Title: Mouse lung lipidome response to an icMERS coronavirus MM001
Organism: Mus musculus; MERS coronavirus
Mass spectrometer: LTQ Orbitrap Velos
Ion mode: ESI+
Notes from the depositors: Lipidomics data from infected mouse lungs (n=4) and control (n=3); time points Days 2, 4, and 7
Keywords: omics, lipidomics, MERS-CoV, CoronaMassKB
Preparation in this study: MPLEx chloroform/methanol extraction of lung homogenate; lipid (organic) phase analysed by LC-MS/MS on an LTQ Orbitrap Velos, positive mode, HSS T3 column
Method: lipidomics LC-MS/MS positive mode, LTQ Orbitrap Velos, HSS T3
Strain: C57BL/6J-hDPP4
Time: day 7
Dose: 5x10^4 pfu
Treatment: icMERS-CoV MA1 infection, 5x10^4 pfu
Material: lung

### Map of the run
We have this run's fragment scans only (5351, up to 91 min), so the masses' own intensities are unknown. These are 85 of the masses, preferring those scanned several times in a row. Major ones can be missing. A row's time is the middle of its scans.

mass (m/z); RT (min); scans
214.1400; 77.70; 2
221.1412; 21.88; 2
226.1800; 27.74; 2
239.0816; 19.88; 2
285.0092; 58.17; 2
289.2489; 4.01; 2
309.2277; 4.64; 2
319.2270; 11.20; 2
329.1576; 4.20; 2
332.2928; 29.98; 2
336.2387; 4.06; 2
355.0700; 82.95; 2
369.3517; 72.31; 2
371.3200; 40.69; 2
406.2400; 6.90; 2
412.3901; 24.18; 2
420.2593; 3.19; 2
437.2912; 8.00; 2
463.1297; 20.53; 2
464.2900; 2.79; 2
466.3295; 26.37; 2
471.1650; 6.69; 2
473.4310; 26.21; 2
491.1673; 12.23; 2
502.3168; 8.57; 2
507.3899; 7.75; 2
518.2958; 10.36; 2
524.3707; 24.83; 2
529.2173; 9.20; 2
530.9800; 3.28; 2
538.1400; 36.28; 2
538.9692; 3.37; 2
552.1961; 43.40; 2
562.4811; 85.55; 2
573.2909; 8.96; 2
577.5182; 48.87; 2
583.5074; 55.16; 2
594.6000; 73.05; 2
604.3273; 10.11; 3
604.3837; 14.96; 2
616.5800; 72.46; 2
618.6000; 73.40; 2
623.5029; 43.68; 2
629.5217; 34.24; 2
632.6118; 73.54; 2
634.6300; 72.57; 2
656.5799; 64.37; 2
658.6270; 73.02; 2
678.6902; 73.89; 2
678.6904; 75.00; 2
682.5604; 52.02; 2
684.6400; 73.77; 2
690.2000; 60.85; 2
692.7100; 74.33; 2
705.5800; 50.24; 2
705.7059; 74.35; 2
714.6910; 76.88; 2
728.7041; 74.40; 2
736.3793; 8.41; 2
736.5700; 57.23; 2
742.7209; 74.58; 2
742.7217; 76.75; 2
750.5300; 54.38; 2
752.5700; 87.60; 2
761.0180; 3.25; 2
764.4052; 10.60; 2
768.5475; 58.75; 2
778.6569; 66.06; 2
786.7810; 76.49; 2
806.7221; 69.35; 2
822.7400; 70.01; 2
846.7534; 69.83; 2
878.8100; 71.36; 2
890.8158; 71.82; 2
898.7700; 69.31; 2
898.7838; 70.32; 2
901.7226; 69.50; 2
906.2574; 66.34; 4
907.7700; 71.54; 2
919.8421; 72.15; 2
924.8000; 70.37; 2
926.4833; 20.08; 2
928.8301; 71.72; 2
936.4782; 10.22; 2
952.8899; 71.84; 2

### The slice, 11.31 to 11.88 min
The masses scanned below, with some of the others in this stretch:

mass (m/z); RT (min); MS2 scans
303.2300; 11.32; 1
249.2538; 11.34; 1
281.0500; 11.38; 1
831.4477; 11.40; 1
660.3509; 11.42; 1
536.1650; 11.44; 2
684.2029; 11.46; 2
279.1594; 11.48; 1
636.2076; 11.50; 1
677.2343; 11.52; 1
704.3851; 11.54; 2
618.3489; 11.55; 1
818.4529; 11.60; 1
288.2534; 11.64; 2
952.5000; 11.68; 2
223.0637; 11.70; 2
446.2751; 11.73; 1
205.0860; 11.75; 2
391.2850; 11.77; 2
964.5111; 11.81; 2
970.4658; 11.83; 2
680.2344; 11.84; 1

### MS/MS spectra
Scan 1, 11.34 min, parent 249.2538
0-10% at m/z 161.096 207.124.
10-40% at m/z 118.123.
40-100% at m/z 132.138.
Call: Small ions: 132.138 C7H18NO+, 118.123 C6H16NO+. No confident formula. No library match.

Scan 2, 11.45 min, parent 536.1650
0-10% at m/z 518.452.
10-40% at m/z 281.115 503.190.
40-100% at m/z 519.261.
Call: Likely siloxane background ion. This scan alone may not settle the call.

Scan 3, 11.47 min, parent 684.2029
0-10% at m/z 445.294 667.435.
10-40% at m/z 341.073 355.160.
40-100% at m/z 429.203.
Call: Likely siloxane background ion. This scan alone may not settle the call.

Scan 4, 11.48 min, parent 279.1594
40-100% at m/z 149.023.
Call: C16H23O4+; most likely C16H22O4 as [M+H]+. No structure assigned. Class: Benzene and substituted derivatives.
Peaks:
- 149.023 C8H5O3+

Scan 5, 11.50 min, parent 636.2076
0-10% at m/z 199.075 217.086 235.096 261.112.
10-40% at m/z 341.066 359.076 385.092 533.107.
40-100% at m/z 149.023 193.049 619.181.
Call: C33H34NO12+; most likely C33H30O12 as [M+NH4]+. No structure assigned.
Peaks:
- 149.023 C8H5O3+
- 193.049 C10H9O4+
- 199.075 C13H11O2+
- 217.086 C13H13O3+
- 235.096 C13H15O4+
- 261.112 C15H17O4+
- 341.066 C18H13O7+
- 359.076 C18H15O8+
- 385.092 C20H17O8+
- 533.107 C28H21O11+
- 619.181 C33H31O12+ (NH3 lost)

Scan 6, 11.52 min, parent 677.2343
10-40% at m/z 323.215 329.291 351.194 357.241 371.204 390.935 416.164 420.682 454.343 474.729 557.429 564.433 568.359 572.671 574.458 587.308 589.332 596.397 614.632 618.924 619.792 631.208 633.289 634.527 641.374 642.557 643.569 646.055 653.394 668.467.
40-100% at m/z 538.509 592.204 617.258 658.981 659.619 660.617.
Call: Tentative composition C35H37N2O12+. This ion alone may not settle the call.

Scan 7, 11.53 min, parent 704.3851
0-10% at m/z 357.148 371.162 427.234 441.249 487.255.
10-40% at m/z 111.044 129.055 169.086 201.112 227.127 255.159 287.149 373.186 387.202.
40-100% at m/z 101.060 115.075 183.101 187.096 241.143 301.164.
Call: Ranked ion formulas (unconfirmed): C34H58NO14+, score 0.18. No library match.

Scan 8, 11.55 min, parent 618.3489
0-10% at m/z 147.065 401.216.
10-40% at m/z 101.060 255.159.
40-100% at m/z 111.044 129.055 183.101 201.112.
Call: (AA-BD)3 cyclic, O=C1CCCCC(=O)OCCCCOC(=O)CCCCC(=O)OCCCCOC(=O)CCCCC(=O)OCCCCO1 or a close isomer (C30H48O12, [M+NH4]+). Class: Carboxylic acids and derivatives.
Structure candidates for C30H48O12 [M+NH4]+, most likely first:
- (AA-BD)3 cyclic, O=C1CCCCC(=O)OCCCCOC(=O)CCCCC(=O)OCCCCOC(=O)CCCCC(=O)OCCCCO1 (0.41)
- not listed (0.59)
Peaks:
- 101.060 C5H9O2+
- 111.044 C6H7O2+
- 129.055 C6H9O3+
- 147.065 C6H11O4+
- 183.101 C10H15O3+
- 201.112 C10H17O4+
- 255.159 C14H23O4+
- 401.216 C20H33O8+

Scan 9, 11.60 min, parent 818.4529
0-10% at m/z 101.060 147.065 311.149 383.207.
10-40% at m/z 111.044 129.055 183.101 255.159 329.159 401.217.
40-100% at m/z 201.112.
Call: C40H68NO16+; most likely C40H64O16 as [M+NH4]+. No structure assigned.
Structure candidates for C40H64O16 [M+NH4]+, most likely first:
- O=C1CCCCC(=O)OCCCCOC(=O)CCCCC(=O)OCCCCOC(=O)CCCCC(=O)OCCCCOC(=O)CCCCC(=O)OCCCCO1 (0.36)
- not listed (0.64)
Peaks:
- 101.060 C5H9O2+
- 111.044 C6H7O2+
- 129.055 C6H9O3+
- 147.065 C6H11O4+
- 183.101 C10H15O3+
- 201.112 C10H17O4+
- 255.159 C14H23O4+
- 311.149 C16H23O6+
- 329.159 C16H25O7+
- 383.207 C20H31O7+
- 401.217 C20H33O8+

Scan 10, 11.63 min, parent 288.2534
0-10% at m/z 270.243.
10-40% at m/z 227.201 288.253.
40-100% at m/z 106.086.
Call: Likely Lauryl diethanolamide, CCCCCCCCCCCC(=O)N(CCO)CCO or a close isomer (C16H33NO3, [M+H]+). Class: Fatty Acyls.
Peaks:
- 106.086 C4H12NO2+
- 227.201 C14H27O2+ (C2H7NO lost)
- 270.243 C16H32NO2+ (H2O lost)
- 288.253 C16H34NO3+ precursor

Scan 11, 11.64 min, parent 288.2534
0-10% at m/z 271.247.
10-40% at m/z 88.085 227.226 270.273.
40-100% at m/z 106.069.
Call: Tentative composition C16H34NO3+. Much of the strong signal is not assigned to this ion.

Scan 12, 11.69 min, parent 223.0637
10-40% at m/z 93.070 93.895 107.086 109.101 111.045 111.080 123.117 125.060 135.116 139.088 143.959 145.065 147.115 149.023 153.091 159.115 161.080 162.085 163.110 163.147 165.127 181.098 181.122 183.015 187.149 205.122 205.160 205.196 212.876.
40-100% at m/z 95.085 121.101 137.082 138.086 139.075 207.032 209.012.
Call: Small ions: 107.086 C8H11+, 95.085 C7H11+, 93.070 C7H9+. No confident formula. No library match.

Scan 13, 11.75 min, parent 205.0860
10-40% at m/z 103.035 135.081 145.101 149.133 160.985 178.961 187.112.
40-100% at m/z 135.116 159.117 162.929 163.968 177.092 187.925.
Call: Tentative composition C12H13O3+. The call may need more than this one scan.

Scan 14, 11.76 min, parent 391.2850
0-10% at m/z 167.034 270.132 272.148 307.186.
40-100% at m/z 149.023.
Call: C24H39O4+; most likely C24H38O4 as [M+H]+. No structure assigned. Class: Benzene and substituted derivatives.
Structure candidates for C24H38O4 [M+H]+, most likely first:
- Dioctyl Phthalate, CCCCCCCCOC(=O)c1ccccc1C(=O)OCCCCCCCC (0.08)
- 1-O-decyl 2-O-hexan-3-yl benzene-1,2-dicarboxylate, CCCCCCCCCCOC(=O)c1ccccc1C(=O)OC(CC)CCC (0.04)
- CCCCCCCCCCOC(=O)c1ccccc1C(=O)OC(CC)C(C)C (0.03)
- Diisooctyl phthalate, CC(C)CCCCCOC(=O)c1ccccc1C(=O)OCCCCCC(C)C (0.03)
- not listed (0.82)
Peaks:
- 149.023 C8H5O3+
- 167.034 C8H7O4+

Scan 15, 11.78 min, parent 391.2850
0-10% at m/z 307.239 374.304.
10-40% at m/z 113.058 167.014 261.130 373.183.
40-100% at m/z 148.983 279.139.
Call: Ion formula C24H39O4+; adduct and structure open. This scan alone may not settle the call. Much of the strong signal is not assigned to this ion.

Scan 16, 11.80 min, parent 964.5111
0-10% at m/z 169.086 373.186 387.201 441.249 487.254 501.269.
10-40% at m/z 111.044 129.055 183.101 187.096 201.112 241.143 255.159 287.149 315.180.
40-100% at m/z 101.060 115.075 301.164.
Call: Tentative composition C46H78NO20+.
Peaks:
- 101.060 C5H9O2+
- 111.044 C6H7O2+
- 115.075 C6H11O2+
- 129.055 C6H9O3+
- 169.086 C9H13O3+
- 183.101 C10H15O3+
- 187.096 C9H15O4+
- 201.112 C10H17O4+
- 241.143 C13H21O4+
- 255.159 C14H23O4+
- 287.149 C14H23O6+
- 301.164 C15H25O6+
- 315.180 C16H27O6+
- 373.186 C18H29O8+
- 387.201 C19H31O8+
- 487.254 C24H39O10+
- 501.269 C25H41O10+

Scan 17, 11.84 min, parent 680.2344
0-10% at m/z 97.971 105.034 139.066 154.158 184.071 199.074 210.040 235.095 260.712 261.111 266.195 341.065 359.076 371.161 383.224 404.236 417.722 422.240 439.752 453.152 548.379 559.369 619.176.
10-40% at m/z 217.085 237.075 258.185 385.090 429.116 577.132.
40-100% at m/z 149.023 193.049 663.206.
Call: C35H38NO13+; most likely C35H34O13 as [M+NH4]+. No structure assigned.
Peaks:
- 105.034 C7H5O+
- 149.023 C8H5O3+
- 193.049 C10H9O4+
- 199.074 C13H11O2+
- 217.085 C13H13O3+
- 235.095 C13H15O4+
- 237.075 C12H13O5+
- 258.185 C17H24NO+
- 261.111 C15H17O4+
- 341.065 C18H13O7+
- 359.076 C18H15O8+
- 385.090 C20H17O8+
- 429.116 C22H21O9+
- 453.152 C25H25O8+
- 577.132 C30H25O12+
- 663.206 C35H35O13+ (NH3 lost)

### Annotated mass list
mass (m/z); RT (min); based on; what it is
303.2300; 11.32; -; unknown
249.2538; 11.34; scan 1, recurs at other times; unknown (perhaps background, or a peak's tail)
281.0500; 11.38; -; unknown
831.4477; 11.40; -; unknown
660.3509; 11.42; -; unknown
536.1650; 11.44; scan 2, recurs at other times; probably a siloxane background ion (perhaps background, or a peak's tail)
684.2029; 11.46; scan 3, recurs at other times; probably a siloxane background ion (perhaps background, or a peak's tail)
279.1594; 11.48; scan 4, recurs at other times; probably C16H22O4 [M+H]+ (perhaps background, or a peak's tail)
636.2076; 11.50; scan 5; probably C33H30O12 [M+NH4]+
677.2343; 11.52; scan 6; tentatively C35H37N2O12+
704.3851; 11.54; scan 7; unknown
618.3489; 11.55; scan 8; (AA-BD)3 cyclic or an isomer, C30H48O12 [M+NH4]+, usually a lab contaminant
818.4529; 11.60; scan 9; probably C40H64O16 [M+NH4]+
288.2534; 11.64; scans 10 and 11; likely Lauryl diethanolamide or an isomer, C16H33NO3 [M+H]+, usually a lab contaminant
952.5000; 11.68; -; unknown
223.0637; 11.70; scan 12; unknown
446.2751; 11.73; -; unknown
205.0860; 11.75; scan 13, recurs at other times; tentatively C12H13O3+ (perhaps background, or a peak's tail)
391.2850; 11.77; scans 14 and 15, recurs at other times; probably C24H38O4 [M+H]+ (perhaps background, or a peak's tail)
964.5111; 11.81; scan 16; tentatively C46H78NO20+
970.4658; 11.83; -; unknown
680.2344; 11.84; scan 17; probably C35H34O13 [M+NH4]+